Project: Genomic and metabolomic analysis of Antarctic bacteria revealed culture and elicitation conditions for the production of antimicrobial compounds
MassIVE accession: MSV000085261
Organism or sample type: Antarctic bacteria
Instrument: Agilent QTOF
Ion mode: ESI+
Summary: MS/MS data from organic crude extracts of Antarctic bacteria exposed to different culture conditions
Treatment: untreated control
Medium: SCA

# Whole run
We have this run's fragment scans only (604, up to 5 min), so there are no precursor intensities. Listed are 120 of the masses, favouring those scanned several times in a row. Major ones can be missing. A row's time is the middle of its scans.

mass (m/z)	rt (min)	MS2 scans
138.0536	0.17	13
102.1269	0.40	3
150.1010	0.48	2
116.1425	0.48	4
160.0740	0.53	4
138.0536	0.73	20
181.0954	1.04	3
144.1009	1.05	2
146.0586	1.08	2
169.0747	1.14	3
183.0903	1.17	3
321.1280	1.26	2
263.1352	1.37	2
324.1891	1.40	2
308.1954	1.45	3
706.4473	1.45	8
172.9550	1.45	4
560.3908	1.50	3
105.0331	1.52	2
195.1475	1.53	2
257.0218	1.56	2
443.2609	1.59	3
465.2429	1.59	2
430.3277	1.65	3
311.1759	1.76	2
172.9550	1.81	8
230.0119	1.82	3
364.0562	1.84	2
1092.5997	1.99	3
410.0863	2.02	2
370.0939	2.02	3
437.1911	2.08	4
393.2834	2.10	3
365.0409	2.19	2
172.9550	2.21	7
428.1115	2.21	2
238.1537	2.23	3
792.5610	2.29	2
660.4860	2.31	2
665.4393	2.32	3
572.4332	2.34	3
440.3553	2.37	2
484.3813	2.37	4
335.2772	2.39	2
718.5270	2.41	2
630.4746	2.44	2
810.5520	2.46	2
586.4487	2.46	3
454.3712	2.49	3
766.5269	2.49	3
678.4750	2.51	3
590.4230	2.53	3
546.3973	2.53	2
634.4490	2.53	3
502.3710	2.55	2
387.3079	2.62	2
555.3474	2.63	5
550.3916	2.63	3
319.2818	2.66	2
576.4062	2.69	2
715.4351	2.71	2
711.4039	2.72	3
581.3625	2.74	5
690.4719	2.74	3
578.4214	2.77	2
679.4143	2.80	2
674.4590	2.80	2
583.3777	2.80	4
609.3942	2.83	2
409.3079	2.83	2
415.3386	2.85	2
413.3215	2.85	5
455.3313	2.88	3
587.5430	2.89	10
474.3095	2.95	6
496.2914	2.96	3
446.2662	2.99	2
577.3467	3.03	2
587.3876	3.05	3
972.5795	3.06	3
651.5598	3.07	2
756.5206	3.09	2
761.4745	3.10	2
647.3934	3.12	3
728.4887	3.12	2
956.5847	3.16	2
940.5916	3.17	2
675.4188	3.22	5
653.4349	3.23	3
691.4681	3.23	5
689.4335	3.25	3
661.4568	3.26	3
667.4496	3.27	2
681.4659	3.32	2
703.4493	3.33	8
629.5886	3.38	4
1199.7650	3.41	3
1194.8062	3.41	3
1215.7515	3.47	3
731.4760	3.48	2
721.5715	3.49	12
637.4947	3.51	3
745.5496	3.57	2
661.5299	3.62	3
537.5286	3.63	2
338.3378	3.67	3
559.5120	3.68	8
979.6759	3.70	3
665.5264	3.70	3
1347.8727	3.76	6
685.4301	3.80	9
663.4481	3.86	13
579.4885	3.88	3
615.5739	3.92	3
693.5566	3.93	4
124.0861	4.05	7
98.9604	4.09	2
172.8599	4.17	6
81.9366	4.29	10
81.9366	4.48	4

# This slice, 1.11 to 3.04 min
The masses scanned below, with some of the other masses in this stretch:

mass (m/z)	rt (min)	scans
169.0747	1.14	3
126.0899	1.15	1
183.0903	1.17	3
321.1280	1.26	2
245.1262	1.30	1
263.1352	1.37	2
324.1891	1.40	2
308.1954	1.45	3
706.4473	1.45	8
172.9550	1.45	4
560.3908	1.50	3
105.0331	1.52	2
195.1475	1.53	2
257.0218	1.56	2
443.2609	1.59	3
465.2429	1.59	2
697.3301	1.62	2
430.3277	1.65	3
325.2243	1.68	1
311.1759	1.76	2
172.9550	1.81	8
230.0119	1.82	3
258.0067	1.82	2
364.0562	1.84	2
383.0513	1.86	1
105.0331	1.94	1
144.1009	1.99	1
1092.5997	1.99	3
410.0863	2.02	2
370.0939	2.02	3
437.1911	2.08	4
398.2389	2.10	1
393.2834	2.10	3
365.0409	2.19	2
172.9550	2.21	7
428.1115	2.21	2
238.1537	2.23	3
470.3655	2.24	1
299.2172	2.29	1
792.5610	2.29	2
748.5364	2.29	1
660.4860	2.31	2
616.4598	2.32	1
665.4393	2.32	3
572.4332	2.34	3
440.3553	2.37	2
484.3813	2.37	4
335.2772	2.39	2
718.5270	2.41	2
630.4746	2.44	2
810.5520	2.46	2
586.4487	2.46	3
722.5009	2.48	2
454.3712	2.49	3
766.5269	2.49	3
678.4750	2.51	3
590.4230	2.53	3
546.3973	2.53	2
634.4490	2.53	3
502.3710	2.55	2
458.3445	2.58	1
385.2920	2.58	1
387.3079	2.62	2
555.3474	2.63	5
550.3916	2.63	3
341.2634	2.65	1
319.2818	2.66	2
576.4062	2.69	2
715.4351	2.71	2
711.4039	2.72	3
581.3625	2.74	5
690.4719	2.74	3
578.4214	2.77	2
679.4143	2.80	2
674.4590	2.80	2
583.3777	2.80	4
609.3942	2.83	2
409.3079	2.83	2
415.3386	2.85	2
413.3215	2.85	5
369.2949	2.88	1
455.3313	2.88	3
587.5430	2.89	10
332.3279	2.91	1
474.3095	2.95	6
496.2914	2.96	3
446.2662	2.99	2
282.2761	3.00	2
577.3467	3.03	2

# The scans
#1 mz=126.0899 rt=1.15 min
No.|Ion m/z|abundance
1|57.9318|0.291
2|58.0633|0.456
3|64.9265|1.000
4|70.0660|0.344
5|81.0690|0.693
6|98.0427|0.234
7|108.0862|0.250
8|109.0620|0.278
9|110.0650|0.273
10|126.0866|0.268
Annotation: Precursor loses CH3NO to 81.0690. Ion formula probably C7H12NO+. A better scan would help confirm this.

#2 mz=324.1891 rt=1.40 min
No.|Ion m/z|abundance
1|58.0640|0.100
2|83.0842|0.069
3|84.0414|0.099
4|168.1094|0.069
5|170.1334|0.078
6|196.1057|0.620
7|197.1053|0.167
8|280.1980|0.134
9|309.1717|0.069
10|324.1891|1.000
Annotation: Precursor loses CO2 to 280.1980. Ion formula probably C14H27N3NaO4+. This spectrum alone may not be enough to confirm it. Confidence 0.64.

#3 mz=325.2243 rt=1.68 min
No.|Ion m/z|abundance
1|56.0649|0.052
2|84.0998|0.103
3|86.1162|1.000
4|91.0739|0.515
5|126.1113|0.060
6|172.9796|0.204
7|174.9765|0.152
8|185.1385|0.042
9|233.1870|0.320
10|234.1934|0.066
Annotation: The ion is C21H29N2O+. A better scan would help confirm this. Much of the strong signal is not assigned to this ion.

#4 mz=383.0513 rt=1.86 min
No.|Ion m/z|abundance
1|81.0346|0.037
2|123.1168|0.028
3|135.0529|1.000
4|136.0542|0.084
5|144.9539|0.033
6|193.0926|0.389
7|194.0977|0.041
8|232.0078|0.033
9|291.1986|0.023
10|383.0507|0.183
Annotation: Tentative formulas, best first: C13H16N2NaO8S+ 0.24.

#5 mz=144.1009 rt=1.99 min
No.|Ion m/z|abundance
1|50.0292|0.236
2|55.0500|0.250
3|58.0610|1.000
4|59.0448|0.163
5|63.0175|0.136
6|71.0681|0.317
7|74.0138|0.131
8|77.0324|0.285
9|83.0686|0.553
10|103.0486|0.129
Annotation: Ion formula probably C7H14NO2+. Much of the strong signal is not assigned to this ion.

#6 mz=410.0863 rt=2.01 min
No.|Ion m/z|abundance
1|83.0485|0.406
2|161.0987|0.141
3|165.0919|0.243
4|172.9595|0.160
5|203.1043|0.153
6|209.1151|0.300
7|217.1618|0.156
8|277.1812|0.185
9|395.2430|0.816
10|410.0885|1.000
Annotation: No annotation.

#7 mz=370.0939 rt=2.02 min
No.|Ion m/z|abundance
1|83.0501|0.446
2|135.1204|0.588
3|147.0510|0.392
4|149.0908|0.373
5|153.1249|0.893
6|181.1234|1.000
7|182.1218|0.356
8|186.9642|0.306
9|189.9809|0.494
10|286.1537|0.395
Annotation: Low-mass fragments fit 83.0501 C5H7O+.

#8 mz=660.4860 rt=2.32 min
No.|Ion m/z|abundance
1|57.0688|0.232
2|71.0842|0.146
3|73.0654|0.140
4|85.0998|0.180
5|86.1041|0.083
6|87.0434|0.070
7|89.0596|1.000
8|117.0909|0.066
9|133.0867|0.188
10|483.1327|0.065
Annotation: Assigned ions: 133.0867 C6H13O3+, 89.0596 C4H9O2+, 85.0998 C6H13+, 57.0688 C4H9+. [M+NH4]+ of C32H66O12; a weak lead is CCCCCCCCCCOCCOCCOCCOCCOCCOCCOCCOCCOCCOCCOCCO or something close to it. Confidence 0.59. Class: Organooxygen compounds.

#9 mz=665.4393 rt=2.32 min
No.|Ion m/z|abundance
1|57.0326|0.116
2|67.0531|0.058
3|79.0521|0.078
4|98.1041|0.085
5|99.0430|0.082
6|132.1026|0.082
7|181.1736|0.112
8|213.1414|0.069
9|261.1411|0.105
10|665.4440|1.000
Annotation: Comes out with scan 8, and together they fit one molecule, C32H66O12, as [M+NH4]+ there and [M+Na]+ here. So this ion is probably C32H66NaO12+.

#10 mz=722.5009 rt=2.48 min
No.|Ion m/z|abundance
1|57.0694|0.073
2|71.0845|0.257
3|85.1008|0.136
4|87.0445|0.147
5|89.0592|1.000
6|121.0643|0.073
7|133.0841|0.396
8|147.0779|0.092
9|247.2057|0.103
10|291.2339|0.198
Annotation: Fragment formulas: 133.0841 C6H13O3+, 89.0592 C4H9O2+, 87.0445 C4H7O2+, 71.0845 C5H11+. [M+NH4]+ of C37H68O12; a weak lead is CCCCCCCCCc1ccc(OCCOCCOCCOCCOCCOCCOCCOCCOCCOCCOCCO)cc1 or something close to it. Confidence 0.52. Class: Phenol ethers.
Structure candidates for C37H68O12 [M+NH4]+, most likely first:
- 0.37 CCCCCCCCCc1ccc(OCCOCCOCCOCCOCCOCCOCCOCCOCCOCCOCCO)cc1
- 0.11 CCCCCCC(C)(C)c1ccc(OCCOCCOCCOCCOCCOCCOCCOCCOCCOCCOCCO)cc1
- 0.06 CCC(C)CCC(CC)c1ccc(OCCOCCOCCOCCOCCOCCOCCOCCOCCOCCOCCO)cc1
- 0.46 not listed

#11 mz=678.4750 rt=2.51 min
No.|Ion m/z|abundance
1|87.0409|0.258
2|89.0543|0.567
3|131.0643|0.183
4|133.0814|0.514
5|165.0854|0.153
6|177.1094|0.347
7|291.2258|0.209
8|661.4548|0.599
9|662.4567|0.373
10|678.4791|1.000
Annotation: Likely formula C35H64O11 ([M+NH4]+, ion C35H68NO11+).

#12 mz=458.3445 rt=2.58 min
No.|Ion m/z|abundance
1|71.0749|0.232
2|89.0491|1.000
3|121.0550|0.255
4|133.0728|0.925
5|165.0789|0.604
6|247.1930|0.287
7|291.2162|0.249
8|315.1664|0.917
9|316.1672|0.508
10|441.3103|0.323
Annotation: Ion formula probably C25H48NO6+. Another ion of the same compound would help confirm this.

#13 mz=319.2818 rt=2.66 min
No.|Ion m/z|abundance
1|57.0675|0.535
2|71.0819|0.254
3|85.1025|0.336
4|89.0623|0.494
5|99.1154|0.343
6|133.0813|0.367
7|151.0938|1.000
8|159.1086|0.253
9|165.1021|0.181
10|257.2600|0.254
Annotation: Low-mass fragments fit 99.1154 C7H15+, 85.1025 C6H13+.

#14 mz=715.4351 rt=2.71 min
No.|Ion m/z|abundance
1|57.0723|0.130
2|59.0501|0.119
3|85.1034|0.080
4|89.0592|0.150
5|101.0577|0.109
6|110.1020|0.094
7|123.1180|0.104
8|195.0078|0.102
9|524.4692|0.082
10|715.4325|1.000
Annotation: Low-mass fragments fit 123.1180 C9H15+, 89.0592 C4H9O2+, 59.0501 C3H7O+. Possible markers: 89.0592 (polyethylene glycol unit).

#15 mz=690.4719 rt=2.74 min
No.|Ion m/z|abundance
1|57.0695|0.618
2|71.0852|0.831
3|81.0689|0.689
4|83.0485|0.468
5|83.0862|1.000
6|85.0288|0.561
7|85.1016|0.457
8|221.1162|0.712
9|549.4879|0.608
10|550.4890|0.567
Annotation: Low-mass fragments fit 85.1016 C6H13+, 85.0288 C4H5O2+, 83.0862 C6H11+, 71.0852 C5H11+, 57.0695 C4H9+.

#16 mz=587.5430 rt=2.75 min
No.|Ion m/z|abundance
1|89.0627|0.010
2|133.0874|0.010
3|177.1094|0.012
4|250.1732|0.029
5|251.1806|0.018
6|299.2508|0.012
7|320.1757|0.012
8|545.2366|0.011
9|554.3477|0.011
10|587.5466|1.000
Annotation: The ion is C36H72N2NaO2+. Another ion of the same compound would help confirm this.

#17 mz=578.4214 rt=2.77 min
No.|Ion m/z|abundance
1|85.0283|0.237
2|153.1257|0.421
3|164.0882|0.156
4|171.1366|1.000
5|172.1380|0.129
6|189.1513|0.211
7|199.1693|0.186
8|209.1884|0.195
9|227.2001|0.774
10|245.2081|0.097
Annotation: Low-mass fragments fit 85.0283 C4H5O2+.

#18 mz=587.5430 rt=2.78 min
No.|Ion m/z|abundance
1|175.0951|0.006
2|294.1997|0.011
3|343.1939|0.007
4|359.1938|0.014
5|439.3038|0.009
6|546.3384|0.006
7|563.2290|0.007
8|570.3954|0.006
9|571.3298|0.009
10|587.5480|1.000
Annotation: The ion is C36H72N2NaO2+. Another ion of the same compound would help confirm this.

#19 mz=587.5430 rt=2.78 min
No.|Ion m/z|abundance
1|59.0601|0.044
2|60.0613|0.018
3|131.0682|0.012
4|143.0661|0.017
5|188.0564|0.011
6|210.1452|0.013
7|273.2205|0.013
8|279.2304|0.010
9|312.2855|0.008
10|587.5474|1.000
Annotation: The ion is C36H72N2NaO2+. Another ion of the same compound would help confirm this.

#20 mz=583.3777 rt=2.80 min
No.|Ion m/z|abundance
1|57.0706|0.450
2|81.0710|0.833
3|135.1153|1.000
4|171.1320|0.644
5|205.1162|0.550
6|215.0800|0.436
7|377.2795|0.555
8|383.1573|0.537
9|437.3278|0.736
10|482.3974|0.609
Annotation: Low-mass fragments fit 81.0710 C6H9+, 57.0706 C4H9+.

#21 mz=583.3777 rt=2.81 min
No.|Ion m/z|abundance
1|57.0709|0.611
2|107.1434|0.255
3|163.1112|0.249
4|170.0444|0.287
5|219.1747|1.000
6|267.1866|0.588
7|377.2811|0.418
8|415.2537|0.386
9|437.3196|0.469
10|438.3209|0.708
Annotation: Precursor loses C6H10O4 to 437.3196. The ion is C30H56NaO9+. A better scan would help confirm this.

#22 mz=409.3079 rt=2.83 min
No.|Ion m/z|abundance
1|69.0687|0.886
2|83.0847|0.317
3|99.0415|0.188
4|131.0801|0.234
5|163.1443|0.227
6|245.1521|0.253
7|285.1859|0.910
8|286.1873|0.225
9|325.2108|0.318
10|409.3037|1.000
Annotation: Low-mass fragments fit 131.0801 C5H11N2O2+, 83.0847 C6H11+, 69.0687 C5H9+.

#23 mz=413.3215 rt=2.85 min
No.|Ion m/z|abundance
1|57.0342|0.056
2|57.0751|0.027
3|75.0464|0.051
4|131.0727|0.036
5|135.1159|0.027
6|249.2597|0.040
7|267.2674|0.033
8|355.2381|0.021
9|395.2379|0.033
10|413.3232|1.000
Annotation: The ion is C24H45O5+. A better scan would help confirm this.

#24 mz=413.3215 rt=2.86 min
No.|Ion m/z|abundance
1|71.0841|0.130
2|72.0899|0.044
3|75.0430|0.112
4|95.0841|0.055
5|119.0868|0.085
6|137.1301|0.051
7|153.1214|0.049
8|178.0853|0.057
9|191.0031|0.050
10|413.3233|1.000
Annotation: The ion is C24H45O5+. A better scan would help confirm this.

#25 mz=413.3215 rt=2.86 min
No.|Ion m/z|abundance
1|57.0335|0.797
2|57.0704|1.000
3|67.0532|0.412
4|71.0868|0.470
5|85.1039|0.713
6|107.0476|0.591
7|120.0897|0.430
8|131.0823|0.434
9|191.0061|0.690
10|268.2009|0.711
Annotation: The ion is C24H45O5+. A better scan would help confirm this. Confidence 0.93.

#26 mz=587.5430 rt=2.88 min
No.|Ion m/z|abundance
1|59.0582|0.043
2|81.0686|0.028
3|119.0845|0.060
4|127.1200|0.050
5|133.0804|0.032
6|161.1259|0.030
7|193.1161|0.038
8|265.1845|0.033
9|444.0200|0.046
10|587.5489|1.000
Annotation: The ion is C36H72N2NaO2+. Another ion of the same compound would help confirm this.

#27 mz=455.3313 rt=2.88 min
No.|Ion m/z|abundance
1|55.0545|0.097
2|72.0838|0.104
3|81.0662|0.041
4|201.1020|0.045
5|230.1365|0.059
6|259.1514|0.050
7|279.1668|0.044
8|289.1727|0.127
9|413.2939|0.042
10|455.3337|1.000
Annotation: Ion formula probably C24H48NaO6+. A better scan would help confirm this.

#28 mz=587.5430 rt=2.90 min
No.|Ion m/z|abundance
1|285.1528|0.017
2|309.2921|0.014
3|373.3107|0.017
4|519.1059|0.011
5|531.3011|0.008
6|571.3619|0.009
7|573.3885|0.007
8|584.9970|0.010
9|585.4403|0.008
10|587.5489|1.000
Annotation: The ion is C36H72N2NaO2+. Another ion of the same compound would help confirm this.

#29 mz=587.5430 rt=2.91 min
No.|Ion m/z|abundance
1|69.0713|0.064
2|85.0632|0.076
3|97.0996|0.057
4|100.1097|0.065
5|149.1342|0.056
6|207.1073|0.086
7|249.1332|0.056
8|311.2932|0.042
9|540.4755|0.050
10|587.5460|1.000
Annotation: Ion formula probably C36H72N2NaO2+. Another ion of the same compound would help confirm this.

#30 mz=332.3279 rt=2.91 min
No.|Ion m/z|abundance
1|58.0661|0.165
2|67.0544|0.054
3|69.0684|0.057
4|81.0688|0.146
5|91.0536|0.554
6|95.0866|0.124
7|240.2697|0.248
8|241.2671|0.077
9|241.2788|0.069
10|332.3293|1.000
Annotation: [M]+ of C23H42N; a weak lead is dodecyl-[(4-ethylphenyl)methyl]-dimethylazanium, CCCCCCCCCCCC[N+](C)(C)Cc1ccc(CC)cc1 or something close to it. Confidence 0.64. Class: Benzene and substituted derivatives. A better scan would help confirm this.

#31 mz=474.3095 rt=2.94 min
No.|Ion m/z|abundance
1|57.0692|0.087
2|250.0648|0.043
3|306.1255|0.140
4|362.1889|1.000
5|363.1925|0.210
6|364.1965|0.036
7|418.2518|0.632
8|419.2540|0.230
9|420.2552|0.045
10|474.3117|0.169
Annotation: Assigned product ions: 418.2518 C24H37NO3P+, 362.1889 C20H29NO3P+, 306.1255 C16H21NO3P+. Ion formula probably C28H45NO3P+. Confidence 0.53.
Structure candidates for C28H44NO3P [M+H]+, most likely first:
- 0.13 CC(C)(C)c1ccc(OP(N)(=O)Oc2ccc(C(C)(C)C)cc2C(C)(C)C)c(C(C)(C)C)c1 (in silico)
- 0.87 not listed

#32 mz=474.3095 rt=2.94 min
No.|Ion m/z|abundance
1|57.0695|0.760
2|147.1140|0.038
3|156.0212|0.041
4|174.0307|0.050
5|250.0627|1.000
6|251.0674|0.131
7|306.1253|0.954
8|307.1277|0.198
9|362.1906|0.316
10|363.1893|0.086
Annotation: Assigned product ions: 306.1253 C16H21NO3P+, 174.0307 C6H9NO3P+, 57.0695 C4H9+. Likely formula C28H44NO3P ([M+H]+, ion C28H45NO3P+). Confidence 0.76. Class: Benzene and substituted derivatives.
Structure candidates for C28H44NO3P [M+H]+, most likely first:
- 0.18 CC(C)(C)c1ccc(OP(N)(=O)Oc2ccc(C(C)(C)C)cc2C(C)(C)C)c(C(C)(C)C)c1 (in silico)
- 0.82 not listed

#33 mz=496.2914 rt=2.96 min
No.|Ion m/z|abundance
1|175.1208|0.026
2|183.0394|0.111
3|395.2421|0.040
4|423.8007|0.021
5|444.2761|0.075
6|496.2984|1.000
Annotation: Elutes with scan 32, and together they fit one molecule, C28H44NO3P, as [M+H]+ there and [M+Na]+ here. That would make the ion C28H44NNaO3P+.

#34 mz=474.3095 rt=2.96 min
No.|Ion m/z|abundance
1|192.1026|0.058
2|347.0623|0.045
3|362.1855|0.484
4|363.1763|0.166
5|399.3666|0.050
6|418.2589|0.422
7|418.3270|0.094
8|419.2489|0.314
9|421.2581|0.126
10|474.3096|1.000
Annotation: Likely formula C28H44NO3P ([M+H]+, ion C28H45NO3P+). A better scan would help confirm this. Confidence 0.70.
Structure candidates for C28H44NO3P [M+H]+, most likely first:
- 0.13 CC(C)(C)c1ccc(OP(N)(=O)Oc2ccc(C(C)(C)C)cc2C(C)(C)C)c(C(C)(C)C)c1 (in silico)
- 0.87 not listed

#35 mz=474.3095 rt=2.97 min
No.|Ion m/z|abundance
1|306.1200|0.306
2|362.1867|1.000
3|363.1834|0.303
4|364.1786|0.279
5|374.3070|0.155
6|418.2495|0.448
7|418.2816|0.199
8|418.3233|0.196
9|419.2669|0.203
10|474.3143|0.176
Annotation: Precursor loses C4H8 to 418.2495. Likely formula C28H44NO3P ([M+H]+, ion C28H45NO3P+). A better scan would help confirm this. Confidence 0.70.
Structure candidates for C28H44NO3P [M+H]+, most likely first:
- 0.13 CC(C)(C)c1ccc(OP(N)(=O)Oc2ccc(C(C)(C)C)cc2C(C)(C)C)c(C(C)(C)C)c1 (in silico)
- 0.87 not listed

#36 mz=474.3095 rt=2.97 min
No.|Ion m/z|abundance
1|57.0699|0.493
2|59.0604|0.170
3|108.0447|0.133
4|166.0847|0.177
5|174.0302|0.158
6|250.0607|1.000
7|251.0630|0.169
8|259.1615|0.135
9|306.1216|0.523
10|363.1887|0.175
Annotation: Likely formula C28H44NO3P ([M+H]+, ion C28H45NO3P+). A better scan would help confirm this. Confidence 0.70.
Structure candidates for C28H44NO3P [M+H]+, most likely first:
- 0.13 CC(C)(C)c1ccc(OP(N)(=O)Oc2ccc(C(C)(C)C)cc2C(C)(C)C)c(C(C)(C)C)c1 (in silico)
- 0.87 not listed

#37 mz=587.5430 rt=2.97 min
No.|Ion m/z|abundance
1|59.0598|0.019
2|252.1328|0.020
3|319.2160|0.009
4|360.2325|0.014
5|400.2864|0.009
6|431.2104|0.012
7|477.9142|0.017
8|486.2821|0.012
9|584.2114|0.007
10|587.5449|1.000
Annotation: Ion formula probably C36H72N2NaO2+. Another ion of the same compound would help confirm this.

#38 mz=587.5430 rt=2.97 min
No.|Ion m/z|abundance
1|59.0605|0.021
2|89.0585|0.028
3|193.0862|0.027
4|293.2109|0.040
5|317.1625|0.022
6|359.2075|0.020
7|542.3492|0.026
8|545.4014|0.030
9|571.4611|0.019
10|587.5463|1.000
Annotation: The ion is C36H72N2NaO2+. Another ion of the same compound would help confirm this.

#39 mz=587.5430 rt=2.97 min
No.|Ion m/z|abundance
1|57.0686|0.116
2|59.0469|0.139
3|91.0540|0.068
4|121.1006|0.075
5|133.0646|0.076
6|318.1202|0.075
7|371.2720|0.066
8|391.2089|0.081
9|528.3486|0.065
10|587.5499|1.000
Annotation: Ion formula probably C36H72N2NaO2+. Another ion of the same compound would help confirm this.

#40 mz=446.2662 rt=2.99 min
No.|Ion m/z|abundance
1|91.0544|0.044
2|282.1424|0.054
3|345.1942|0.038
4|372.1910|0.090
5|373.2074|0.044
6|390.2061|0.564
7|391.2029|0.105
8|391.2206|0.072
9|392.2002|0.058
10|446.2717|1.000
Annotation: Precursor loses C4H8 to 390.2061. Low-mass fragments fit 91.0544 C7H7+. Tentative formulas, best first: C22H41NO6P+ 0.25.

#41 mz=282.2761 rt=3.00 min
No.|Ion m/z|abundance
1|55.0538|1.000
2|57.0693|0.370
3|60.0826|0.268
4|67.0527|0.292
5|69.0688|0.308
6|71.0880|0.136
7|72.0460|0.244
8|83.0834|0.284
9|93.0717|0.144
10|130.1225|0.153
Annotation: A weak lead: FA 18:1 amide, C18H35NO, [M+H]+. A better scan would help confirm this. Confidence 0.52.

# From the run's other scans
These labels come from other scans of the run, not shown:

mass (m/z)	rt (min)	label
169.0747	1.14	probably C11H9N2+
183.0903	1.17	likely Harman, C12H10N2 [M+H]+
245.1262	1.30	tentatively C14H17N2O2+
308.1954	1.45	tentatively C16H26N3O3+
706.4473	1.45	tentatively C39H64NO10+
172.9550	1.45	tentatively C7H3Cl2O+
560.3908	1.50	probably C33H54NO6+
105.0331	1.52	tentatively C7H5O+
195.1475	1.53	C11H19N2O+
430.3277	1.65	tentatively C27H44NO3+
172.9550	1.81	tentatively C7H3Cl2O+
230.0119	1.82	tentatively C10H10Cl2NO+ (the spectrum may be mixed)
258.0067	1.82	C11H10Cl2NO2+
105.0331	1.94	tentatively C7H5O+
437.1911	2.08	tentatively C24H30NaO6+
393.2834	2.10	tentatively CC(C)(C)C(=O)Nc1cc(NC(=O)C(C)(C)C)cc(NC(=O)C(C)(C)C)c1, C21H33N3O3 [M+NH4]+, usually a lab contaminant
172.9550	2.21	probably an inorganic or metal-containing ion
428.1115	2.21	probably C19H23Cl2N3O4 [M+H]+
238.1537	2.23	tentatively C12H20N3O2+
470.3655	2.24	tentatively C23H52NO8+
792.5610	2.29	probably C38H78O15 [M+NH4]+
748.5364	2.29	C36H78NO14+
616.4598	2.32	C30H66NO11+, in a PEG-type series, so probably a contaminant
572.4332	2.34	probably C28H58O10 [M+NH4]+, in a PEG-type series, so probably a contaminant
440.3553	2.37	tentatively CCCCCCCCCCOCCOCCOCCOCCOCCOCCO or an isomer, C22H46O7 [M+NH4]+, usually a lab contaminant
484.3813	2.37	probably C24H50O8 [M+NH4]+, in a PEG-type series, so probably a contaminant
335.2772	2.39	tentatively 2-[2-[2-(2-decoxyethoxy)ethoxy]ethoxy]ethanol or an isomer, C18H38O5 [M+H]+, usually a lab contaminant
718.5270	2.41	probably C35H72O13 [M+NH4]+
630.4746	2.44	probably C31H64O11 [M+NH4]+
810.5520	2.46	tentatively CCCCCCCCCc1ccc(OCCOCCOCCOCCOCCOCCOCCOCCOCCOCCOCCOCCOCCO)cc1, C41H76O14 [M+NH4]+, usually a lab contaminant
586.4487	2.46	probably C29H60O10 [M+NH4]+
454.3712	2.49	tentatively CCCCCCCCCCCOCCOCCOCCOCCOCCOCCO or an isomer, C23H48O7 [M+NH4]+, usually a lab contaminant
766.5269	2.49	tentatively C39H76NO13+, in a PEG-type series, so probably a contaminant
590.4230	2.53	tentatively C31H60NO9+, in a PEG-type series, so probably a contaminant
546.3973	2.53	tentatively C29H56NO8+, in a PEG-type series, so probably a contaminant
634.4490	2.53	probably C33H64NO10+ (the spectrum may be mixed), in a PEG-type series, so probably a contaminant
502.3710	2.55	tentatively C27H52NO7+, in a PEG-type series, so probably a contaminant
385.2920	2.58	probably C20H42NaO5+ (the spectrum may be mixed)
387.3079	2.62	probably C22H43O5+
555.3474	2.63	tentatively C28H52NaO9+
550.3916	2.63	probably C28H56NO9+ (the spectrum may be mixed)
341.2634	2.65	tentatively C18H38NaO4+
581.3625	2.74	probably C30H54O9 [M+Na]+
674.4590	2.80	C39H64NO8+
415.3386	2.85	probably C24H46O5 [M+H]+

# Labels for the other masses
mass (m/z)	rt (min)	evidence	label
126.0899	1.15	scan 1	tentatively C7H12NO+
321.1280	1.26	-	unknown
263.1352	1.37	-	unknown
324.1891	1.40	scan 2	tentatively C14H27N3NaO4+
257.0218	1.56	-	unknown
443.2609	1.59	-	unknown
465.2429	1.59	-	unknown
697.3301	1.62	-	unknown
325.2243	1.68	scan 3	probably C21H29N2O+ (the spectrum may be mixed)
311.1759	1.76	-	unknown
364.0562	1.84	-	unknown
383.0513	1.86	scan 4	unknown
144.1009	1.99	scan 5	tentatively C7H14NO2+ (the spectrum may be mixed)
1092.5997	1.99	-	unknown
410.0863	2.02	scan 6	unknown
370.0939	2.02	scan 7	unknown
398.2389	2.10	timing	probably [M+Na]+ of the molecule that gives 393.2834 (C21H33N3O3), usually a lab contaminant
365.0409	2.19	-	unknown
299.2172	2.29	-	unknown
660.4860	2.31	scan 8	tentatively CCCCCCCCCCOCCOCCOCCOCCOCCOCCOCCOCCOCCOCCOCCO or an isomer, C32H66O12 [M+NH4]+, usually a lab contaminant
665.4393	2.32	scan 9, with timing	probably [M+Na]+ of the molecule that gives 660.4860 (tentatively CCCCCCCCCCOCCOCCOCCOCCOCCOCCOCCOCCOCCOCCOCCO or an isomer), usually a lab contaminant
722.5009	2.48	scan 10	tentatively CCCCCCCCCc1ccc(OCCOCCOCCOCCOCCOCCOCCOCCOCCOCCOCCO)cc1 or an isomer, C37H68O12 [M+NH4]+, usually a lab contaminant
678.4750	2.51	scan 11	probably C35H64O11 [M+NH4]+, in a PEG-type series, so probably a contaminant
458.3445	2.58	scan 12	tentatively C25H48NO6+, in a PEG-type series, so probably a contaminant
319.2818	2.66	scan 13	unknown
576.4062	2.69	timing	probably [M+NH4]+ of the molecule that gives 581.3625 (C30H54O9)
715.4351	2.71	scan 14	unknown
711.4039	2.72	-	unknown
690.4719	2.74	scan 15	unknown
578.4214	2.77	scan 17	unknown
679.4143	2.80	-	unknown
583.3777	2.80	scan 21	probably C30H56NaO9+
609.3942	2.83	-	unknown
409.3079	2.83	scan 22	unknown
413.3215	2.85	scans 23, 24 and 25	probably C24H45O5+
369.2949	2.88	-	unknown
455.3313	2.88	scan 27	tentatively C24H48NaO6+
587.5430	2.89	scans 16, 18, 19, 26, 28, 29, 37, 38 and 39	probably C36H72N2NaO2+
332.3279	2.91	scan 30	tentatively dodecyl-[(4-ethylphenyl)methyl]-dimethylazanium or an isomer, C23H42N [M]+, usually a lab contaminant
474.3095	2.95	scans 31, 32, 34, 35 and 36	probably C28H44NO3P [M+H]+
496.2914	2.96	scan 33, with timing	probably [M+Na]+ of the molecule that gives 474.3095 (C28H44NO3P)
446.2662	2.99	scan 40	unknown
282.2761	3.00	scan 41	tentatively FA 18:1 amide, C18H35NO [M+H]+, usually a lab contaminant
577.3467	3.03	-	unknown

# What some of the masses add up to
- At 2.10 min, 2 masses probably come from one molecule, tentatively CC(C)(C)C(=O)Nc1cc(NC(=O)C(C)(C)C)cc(NC(=O)C(C)(C)C)c1 (C21H33N3O3), usually a lab contaminant: 393.2834 [M+NH4]+ and 398.2389 [M+Na]+.
- At 2.31 min, 2 masses probably come from one molecule, tentatively CCCCCCCCCCOCCOCCOCCOCCOCCOCCOCCOCCOCCOCCOCCO or an isomer (C32H66O12), usually a lab contaminant: 660.4860 [M+NH4]+ and 665.4393 [M+Na]+.
- At 2.74 min, 2 masses probably come from one molecule, C30H54O9: 581.3625 [M+Na]+ and 576.4062 [M+NH4]+.
- At 2.95 min, 2 masses probably come from one molecule, C28H44NO3P: 474.3095 [M+H]+ and 496.2914 [M+Na]+.